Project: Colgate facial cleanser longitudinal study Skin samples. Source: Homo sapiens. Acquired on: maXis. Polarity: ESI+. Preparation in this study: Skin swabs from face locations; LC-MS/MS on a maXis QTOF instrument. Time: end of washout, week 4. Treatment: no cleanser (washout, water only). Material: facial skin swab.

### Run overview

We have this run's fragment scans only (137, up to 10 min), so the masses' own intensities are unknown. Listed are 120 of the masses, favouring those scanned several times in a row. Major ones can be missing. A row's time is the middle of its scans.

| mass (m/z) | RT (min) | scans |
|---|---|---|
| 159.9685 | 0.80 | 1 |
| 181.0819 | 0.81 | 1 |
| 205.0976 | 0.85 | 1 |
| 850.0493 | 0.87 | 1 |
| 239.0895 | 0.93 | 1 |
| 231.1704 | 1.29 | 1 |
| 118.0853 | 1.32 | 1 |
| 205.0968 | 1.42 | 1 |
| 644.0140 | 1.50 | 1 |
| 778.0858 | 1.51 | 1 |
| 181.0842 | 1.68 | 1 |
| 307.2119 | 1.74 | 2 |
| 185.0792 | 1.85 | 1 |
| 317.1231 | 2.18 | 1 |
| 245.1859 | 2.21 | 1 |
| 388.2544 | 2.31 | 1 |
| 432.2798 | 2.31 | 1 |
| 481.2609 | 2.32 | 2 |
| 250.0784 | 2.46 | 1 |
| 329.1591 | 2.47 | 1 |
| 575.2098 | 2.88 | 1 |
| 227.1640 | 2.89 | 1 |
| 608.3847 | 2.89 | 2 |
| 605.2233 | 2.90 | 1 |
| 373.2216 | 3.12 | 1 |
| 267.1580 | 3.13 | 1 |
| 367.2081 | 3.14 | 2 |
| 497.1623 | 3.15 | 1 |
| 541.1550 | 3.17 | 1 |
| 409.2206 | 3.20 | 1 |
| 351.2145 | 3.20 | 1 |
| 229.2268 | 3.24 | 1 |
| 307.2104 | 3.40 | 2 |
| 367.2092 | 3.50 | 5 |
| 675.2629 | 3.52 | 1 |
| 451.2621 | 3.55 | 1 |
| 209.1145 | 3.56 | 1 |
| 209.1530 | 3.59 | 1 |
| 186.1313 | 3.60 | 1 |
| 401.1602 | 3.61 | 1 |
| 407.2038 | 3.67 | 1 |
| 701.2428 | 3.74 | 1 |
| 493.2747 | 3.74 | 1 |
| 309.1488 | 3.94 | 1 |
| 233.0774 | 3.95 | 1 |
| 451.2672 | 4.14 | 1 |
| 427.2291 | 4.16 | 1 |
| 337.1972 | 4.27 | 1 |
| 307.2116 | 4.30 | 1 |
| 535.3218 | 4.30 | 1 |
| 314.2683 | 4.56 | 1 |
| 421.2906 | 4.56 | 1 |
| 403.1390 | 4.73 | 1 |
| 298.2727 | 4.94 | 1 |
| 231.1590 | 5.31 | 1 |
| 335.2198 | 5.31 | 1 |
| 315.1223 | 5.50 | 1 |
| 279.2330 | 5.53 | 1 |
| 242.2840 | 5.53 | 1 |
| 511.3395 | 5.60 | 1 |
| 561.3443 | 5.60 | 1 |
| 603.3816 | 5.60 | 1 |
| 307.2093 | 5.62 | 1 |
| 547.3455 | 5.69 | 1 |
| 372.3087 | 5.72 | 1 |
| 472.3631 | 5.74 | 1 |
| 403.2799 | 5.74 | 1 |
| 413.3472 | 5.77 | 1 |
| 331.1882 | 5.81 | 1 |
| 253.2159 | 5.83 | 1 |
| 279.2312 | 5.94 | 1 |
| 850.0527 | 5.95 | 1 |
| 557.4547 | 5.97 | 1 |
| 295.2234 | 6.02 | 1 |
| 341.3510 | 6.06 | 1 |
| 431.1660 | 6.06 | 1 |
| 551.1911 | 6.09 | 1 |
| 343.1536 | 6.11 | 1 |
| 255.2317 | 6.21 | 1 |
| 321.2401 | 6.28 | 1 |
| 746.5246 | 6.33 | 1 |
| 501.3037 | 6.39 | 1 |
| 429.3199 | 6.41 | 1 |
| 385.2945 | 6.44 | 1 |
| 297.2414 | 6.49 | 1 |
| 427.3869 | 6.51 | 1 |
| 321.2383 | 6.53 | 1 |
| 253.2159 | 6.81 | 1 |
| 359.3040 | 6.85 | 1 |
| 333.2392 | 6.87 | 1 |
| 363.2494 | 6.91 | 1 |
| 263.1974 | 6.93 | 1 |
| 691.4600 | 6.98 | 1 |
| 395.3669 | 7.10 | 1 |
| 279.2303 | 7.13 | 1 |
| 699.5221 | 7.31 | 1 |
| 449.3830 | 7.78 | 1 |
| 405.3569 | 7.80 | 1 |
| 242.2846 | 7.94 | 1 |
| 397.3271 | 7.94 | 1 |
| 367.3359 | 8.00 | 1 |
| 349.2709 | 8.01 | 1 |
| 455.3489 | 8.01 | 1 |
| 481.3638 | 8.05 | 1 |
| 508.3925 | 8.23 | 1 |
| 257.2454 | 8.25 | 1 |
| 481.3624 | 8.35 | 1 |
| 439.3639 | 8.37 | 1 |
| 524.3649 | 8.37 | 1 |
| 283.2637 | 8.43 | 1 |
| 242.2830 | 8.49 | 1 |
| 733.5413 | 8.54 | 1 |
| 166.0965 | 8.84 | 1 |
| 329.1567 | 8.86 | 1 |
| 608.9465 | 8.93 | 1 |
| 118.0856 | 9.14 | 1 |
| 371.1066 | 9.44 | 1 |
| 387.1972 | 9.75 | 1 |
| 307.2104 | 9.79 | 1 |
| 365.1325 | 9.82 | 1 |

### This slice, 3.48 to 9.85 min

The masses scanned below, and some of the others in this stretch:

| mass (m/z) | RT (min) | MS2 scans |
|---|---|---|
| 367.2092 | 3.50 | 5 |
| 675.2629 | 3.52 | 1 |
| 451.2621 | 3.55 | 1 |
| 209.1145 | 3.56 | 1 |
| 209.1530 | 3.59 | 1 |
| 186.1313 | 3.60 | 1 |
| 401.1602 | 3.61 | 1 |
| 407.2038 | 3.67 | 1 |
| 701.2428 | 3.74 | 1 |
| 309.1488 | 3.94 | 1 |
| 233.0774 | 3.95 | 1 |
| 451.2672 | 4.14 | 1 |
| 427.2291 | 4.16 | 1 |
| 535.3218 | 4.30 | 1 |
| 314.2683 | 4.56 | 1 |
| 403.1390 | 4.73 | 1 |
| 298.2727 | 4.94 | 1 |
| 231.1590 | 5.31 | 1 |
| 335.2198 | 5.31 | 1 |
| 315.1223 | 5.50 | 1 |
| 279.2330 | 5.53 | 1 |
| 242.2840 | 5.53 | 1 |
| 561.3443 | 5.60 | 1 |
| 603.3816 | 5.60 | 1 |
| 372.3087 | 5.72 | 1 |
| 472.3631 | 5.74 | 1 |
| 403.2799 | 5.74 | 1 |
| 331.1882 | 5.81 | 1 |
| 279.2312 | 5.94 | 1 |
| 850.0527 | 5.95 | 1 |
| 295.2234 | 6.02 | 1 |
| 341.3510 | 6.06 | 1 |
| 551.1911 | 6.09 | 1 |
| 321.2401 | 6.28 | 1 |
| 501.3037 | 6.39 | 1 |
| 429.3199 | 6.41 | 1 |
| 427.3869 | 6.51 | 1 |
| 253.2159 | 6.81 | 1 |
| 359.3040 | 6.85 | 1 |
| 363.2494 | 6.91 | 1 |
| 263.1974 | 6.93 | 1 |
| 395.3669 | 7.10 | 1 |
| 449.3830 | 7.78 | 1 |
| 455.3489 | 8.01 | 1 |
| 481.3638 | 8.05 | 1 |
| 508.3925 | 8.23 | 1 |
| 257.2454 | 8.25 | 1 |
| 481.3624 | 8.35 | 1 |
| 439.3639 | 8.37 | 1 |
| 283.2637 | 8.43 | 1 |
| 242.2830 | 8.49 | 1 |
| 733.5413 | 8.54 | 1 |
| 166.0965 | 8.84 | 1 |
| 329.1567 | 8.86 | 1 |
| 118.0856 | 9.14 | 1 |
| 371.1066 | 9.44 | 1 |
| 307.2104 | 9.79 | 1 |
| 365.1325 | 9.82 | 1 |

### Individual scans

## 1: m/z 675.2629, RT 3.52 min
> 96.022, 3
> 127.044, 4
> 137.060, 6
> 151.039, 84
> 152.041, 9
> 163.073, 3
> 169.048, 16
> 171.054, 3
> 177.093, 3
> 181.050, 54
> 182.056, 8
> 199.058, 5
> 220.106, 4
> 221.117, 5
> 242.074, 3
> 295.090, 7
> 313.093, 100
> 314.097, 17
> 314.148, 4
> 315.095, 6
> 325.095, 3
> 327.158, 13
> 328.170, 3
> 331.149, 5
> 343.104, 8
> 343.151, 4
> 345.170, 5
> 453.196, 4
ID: [M+H]+ of C34H42O14; a weak lead is COc1cc(CC(CO)C(CO)Cc2ccc(OC3OC(COC(=O)c4ccc(O)c(OC)c4)C(O)C(O)C3O)c(OC)c2)ccc1O or something close to it. Likely class: Lignan glycosides.
Assigned peaks: 345.170 C20H25O5+; 343.104 C15H19O9+; 331.149 C26H19+; 327.158 C20H23O4+; 313.093 C14H17O8+; 221.117 C13H17O3+; 199.058 C9H11O5+; 181.050 C9H9O4+; 151.039 C8H7O3+; 137.060 C8H9O2+

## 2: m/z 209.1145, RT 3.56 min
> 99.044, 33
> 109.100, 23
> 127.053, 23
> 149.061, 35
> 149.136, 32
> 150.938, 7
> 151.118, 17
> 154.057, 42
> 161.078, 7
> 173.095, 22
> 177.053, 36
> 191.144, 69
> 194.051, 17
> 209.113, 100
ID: Tentative composition C10H18NaO3+. This scan alone may not settle the call.

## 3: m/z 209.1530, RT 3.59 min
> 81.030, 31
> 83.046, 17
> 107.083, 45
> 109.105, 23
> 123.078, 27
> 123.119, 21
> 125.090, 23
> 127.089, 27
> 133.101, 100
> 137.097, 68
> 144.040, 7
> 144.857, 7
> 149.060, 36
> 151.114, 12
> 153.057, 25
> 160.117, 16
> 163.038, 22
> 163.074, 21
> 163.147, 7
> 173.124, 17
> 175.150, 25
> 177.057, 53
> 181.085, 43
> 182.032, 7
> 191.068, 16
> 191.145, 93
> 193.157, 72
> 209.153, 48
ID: C13H21O2+; most likely C13H20O2 as [M+H]+. No structure assigned.

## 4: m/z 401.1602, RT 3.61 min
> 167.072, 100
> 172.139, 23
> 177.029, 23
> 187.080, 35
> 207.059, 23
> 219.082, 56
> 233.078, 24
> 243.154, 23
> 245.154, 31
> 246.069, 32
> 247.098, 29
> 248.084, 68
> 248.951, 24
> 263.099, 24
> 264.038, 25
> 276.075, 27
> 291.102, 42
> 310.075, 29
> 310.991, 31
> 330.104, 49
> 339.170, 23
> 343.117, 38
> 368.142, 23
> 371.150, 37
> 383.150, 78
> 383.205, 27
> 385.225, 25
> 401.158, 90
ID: Tentative composition C22H25O7+. Much of the strong signal is not assigned to this ion.

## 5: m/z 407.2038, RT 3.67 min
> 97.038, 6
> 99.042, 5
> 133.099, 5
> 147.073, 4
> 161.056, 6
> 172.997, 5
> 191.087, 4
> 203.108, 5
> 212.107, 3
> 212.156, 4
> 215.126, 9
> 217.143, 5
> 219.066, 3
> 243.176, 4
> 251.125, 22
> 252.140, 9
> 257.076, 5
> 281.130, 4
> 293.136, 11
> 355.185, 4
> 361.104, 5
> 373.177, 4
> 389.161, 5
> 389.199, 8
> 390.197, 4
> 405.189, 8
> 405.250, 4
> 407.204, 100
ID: Tentative composition C22H31O7+. This scan alone may not settle the call.

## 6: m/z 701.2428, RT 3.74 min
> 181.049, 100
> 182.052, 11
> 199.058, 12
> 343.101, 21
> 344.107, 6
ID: Tentative composition C35H41O15+.
Assigned peaks: 343.101 C15H19O9+; 199.058 C9H11O5+; 181.049 C9H9O4+

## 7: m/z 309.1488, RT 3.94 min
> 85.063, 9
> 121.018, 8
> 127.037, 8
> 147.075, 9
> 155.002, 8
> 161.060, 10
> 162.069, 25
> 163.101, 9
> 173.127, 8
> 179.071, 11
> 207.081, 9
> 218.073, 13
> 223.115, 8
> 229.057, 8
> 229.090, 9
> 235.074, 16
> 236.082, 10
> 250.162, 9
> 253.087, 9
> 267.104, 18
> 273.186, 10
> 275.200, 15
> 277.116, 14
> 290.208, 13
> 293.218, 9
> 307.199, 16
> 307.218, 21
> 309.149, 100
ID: Tentative composition C20H21O3+.

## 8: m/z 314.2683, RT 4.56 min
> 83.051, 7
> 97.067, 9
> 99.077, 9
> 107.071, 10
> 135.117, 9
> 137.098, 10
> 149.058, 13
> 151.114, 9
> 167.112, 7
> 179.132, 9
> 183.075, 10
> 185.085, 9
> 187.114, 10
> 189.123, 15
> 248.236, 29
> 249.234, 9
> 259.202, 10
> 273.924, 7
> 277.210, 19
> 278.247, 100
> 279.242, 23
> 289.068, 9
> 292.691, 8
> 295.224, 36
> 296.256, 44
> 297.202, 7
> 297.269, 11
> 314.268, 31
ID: Composition C18H36NO3+; not identified further.
Assigned peaks: 314.268 precursor; 296.256 C18H34NO2+ loss of H2O; 278.247 C18H32NO+ loss of 2 H2O; 248.236 C17H30N+; 135.117 C10H15+; 107.071 C4H11O3+

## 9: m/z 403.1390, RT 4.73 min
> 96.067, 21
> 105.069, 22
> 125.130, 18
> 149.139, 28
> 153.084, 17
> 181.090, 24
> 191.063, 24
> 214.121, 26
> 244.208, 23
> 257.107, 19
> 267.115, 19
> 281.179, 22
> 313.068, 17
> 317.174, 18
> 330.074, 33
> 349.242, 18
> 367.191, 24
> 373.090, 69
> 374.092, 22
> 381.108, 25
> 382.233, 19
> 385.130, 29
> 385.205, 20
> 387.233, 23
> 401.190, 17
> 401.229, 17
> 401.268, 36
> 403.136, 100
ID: Composition C21H23O8+; not identified further. This scan alone may not settle the call. Much of the strong signal is not assigned to this ion.

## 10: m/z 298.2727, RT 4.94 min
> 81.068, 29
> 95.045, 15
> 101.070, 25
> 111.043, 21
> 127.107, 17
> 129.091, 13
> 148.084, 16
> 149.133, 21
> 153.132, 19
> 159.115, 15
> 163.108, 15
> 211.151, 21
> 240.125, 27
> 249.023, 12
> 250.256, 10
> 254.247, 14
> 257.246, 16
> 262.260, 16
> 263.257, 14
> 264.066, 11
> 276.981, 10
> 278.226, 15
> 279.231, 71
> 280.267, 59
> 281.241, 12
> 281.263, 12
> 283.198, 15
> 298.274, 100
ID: Tentative composition C18H36NO2+. Much of the strong signal is not assigned to this ion.

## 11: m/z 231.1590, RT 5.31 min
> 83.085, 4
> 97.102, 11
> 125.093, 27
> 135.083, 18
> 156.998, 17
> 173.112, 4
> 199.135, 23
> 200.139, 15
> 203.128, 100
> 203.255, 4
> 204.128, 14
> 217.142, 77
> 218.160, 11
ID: Tentative composition C12H23O4+. This scan alone may not settle the call.
Assigned peaks: 217.142 C11H21O4+ loss of CH2; 203.128 C10H19O4+ loss of C2H4; 97.102 C7H13+; 83.085 C6H11+
Chance of each structure for C12H22O4 [M+H]+: 9-O-ethyl 1-O-methyl nonanedioate, CCOC(=O)CCCCCCCC(=O)OC (13%); ethyl 5-acetyloxyoctanoate, CCCC(CCCC(=O)OCC)OC(C)=O (4%); not listed (83%)

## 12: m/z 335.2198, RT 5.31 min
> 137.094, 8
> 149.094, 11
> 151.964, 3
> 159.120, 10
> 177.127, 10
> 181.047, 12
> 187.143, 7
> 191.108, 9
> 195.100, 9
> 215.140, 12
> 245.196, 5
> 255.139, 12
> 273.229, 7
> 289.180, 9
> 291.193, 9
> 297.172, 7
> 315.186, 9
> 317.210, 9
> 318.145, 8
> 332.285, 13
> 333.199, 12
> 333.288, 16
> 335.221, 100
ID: Tentative composition C20H31O4+. This scan alone may not settle the call.

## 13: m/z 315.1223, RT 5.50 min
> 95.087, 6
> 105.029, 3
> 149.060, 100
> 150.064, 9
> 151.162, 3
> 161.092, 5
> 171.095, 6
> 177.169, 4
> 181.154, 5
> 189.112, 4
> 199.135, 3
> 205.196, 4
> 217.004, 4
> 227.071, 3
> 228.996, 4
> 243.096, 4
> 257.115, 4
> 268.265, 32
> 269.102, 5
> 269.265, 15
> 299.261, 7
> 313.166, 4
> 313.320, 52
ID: Likely Diethylene glycol dibenzoate, O=C(OCCOCCOC(=O)c1ccccc1)c1ccccc1 (C18H18O5, [M+H]+). Likely class: Benzene and substituted derivatives.
Assigned peaks: 149.060 C9H9O2+
Chance of each structure for C18H18O5 [M+H]+: Diethylene glycol dibenzoate, O=C(OCCOCCOC(=O)c1ccccc1)c1ccccc1 (84%); not listed (16%)

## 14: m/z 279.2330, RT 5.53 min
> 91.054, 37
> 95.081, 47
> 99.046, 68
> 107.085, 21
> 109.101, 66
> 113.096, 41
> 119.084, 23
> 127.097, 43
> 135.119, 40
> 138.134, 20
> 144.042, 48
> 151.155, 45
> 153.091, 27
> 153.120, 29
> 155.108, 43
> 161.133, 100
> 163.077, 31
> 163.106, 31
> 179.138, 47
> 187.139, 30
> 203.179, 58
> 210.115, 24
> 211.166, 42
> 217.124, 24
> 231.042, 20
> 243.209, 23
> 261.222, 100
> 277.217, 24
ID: Tentative composition C18H31O2+.

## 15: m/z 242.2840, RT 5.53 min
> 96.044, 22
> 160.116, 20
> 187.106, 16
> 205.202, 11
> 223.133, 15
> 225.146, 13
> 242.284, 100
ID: Tentative composition C16H36N+.

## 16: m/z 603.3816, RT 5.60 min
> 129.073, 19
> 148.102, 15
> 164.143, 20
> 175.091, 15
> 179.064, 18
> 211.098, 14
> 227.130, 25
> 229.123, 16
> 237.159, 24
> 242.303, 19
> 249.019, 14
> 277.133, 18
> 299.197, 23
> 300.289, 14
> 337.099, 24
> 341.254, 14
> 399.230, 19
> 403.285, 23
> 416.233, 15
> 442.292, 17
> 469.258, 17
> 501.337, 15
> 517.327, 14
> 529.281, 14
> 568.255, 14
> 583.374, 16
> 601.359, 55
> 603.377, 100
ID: Neutral losses: HF to 583.374. Low-mass fragments fit 164.143 C11H18N+.

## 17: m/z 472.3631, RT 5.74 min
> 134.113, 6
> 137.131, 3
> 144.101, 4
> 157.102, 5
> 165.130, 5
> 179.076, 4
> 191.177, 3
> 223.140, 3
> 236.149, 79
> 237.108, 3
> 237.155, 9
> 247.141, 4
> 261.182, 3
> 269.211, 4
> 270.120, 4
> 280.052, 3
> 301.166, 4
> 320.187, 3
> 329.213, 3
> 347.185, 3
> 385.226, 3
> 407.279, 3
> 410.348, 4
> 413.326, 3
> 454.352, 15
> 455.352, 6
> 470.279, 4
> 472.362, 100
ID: LDGTS 16:1, C26H49NO6, [M+H]+; lyso-DGTS or lyso-DGTA betaine lipid by its class-specific fragments.
Assigned peaks: 472.362 precursor; 454.352 C26H48NO5+ loss of H2O; 413.326 C24H45O5+ loss of C2H5NO; 301.166 C15H25O6+; 269.211 C16H29O3+; 236.149 C10H22NO5+; 157.102 C12H13+; 144.101 C7H14NO2+

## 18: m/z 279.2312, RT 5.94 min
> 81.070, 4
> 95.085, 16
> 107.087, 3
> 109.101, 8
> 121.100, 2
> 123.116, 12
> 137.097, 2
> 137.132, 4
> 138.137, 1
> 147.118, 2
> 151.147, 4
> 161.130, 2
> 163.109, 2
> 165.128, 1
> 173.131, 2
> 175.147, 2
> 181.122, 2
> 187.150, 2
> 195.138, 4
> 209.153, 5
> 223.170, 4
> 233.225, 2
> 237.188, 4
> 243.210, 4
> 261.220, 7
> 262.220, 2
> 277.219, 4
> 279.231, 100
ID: Composition C18H31O2+; not identified further.
Assigned peaks: 279.231 precursor; 261.220 C18H29O+ loss of H2O; 243.210 C18H27+ loss of 2 H2O; 233.225 C17H29+ loss of CH2O2; 223.170 C14H23O2+ loss of C4H8; 209.153 C13H21O2+ loss of C5H10; 195.138 C12H19O2+ loss of C6H12; 181.122 C11H17O2+ loss of C7H14; 175.147 C13H19+; 165.128 C11H17O+; 151.147 C11H19+; 137.132 C10H17+; 123.116 C9H15+; 121.100 C9H13+; 109.101 C8H13+; 95.085 C7H11+; 81.070 C6H9+

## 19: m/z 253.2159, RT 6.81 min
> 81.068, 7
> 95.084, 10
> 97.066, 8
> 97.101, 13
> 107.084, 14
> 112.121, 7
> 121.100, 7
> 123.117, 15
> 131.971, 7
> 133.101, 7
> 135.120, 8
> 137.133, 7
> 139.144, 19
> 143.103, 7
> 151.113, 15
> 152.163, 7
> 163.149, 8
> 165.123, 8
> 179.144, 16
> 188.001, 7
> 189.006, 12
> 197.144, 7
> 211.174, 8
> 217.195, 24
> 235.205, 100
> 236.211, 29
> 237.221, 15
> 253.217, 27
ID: Composition C16H29O2+; not identified further.
Assigned peaks: 253.217 precursor; 235.205 C16H27O+ loss of H2O; 217.195 C16H25+ loss of 2 H2O; 179.144 C12H19O+ loss of C4H10O; 163.149 C12H19+ loss of C4H10O2; 151.113 C10H15O+; 137.133 C10H17+; 133.101 C10H13+; 123.117 C9H15+; 107.084 C8H11+; 97.101 C7H13+; 81.068 C6H9+

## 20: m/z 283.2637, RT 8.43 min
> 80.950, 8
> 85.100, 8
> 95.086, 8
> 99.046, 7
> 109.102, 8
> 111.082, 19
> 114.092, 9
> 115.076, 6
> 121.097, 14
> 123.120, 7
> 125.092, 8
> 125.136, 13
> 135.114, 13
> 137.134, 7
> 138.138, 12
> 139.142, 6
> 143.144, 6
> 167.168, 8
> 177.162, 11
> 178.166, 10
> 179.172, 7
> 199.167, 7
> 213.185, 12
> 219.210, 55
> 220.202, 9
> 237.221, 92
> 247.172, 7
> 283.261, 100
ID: Likely the lipid FA 16:1 ethyl ester (C18H34O2, [M+H]+).
Assigned peaks: 283.261 precursor; 237.221 C16H29O+ loss of C2H6O; 219.210 C16H27+; 213.185 C13H25O2+ loss of C5H10; 143.144 C9H19O+; 115.076 C6H11O2+; 111.082 C7H11O+; 109.102 C8H13+; 95.086 C7H11+; 85.100 C6H13+

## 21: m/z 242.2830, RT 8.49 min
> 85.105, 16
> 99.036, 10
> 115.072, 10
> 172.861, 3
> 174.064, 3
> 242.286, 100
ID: Tentative composition C16H36N+.

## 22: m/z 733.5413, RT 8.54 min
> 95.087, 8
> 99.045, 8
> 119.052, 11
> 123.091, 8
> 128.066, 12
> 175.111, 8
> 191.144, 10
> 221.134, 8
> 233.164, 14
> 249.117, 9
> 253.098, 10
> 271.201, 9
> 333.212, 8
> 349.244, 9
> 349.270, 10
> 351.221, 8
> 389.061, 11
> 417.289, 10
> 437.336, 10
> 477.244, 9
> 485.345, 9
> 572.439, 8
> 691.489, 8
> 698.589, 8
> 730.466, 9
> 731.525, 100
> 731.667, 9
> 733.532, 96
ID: Low-mass fragments fit 123.091 C7H11N2+, 95.087 C7H11+.

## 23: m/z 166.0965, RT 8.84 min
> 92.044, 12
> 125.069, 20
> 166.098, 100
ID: Tentative composition C8H12N3O+. This scan alone may not settle the call.

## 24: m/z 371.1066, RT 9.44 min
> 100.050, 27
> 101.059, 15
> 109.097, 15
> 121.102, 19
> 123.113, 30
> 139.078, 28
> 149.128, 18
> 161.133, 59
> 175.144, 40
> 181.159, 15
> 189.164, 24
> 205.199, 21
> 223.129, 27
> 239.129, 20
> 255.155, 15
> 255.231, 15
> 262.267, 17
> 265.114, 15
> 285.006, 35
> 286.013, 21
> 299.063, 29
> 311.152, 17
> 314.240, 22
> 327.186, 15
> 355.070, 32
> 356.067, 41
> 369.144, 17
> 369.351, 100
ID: Low-mass fragments fit 161.133 C12H17+, 121.102 C9H13+, 100.050 C3H6N3O+.

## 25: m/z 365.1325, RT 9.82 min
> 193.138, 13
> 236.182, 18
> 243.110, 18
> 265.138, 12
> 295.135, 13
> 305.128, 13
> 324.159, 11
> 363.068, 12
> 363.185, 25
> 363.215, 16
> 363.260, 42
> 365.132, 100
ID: Tentative composition C20H22NaO5+. This ion alone may not settle the call.

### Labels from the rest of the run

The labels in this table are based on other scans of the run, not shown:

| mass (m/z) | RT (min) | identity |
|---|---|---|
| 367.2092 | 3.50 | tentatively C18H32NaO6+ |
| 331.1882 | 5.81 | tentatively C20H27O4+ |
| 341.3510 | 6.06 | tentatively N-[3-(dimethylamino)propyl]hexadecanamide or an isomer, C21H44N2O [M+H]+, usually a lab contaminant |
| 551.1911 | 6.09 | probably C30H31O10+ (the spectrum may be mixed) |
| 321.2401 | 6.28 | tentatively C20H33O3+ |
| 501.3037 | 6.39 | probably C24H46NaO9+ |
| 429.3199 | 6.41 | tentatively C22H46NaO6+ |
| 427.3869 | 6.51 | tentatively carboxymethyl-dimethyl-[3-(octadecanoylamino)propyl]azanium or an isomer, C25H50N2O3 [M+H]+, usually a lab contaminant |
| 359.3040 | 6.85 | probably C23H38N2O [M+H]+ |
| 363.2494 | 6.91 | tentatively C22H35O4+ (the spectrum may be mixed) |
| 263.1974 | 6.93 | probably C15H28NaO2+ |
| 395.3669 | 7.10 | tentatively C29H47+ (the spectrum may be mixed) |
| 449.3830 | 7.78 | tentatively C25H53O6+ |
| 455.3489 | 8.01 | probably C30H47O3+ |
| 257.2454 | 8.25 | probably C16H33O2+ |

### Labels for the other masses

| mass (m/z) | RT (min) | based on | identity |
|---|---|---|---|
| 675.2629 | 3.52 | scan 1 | tentatively COc1cc(CC(CO)C(CO)Cc2ccc(OC3OC(COC(=O)c4ccc(O)c(OC)c4)C(O)C(O)C3O)c(OC)c2)ccc1O or an isomer, C34H42O14 [M+H]+ |
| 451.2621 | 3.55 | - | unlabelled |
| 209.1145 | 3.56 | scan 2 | tentatively C10H18NaO3+ |
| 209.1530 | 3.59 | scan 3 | probably C13H20O2 [M+H]+ |
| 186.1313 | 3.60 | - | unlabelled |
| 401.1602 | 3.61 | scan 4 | tentatively C22H25O7+ (the spectrum may be mixed) |
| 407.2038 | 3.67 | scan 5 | tentatively C22H31O7+ |
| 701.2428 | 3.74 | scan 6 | tentatively C35H41O15+ |
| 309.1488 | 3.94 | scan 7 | tentatively C20H21O3+ |
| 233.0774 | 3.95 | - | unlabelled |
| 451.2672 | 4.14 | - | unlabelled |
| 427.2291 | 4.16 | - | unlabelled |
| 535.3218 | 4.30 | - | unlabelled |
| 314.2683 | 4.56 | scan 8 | C18H36NO3+ |
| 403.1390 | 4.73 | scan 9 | probably C21H23O8+ (the spectrum may be mixed) |
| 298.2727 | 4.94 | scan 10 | tentatively C18H36NO2+ (the spectrum may be mixed) |
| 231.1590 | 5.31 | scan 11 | tentatively C12H23O4+ |
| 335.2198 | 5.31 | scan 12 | tentatively C20H31O4+ |
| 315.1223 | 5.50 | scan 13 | likely Diethylene glycol dibenzoate, C18H18O5 [M+H]+, usually a lab contaminant |
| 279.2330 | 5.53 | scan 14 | tentatively C18H31O2+ |
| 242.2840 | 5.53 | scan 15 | tentatively C16H36N+ |
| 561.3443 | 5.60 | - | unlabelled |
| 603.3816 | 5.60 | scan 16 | unlabelled |
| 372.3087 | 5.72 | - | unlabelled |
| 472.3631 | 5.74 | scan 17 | LDGTS 16:1, C26H49NO6 [M+H]+ |
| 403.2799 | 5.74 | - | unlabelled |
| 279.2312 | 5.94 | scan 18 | C18H31O2+ |
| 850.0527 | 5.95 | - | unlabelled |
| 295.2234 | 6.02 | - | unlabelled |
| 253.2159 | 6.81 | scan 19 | C16H29O2+ |
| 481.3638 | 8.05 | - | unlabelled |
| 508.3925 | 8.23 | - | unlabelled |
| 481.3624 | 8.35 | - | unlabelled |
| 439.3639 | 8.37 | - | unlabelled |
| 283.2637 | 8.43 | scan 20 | likely FA 16:1 ethyl ester, C18H34O2 [M+H]+ |
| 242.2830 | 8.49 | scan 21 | tentatively C16H36N+ |
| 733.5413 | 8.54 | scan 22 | unlabelled |
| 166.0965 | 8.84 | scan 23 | tentatively C8H12N3O+ |
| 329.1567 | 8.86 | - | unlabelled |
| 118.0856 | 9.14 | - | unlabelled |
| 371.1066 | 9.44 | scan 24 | unlabelled |
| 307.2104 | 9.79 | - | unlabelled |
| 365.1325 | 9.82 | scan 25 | tentatively C20H22NaO5+ |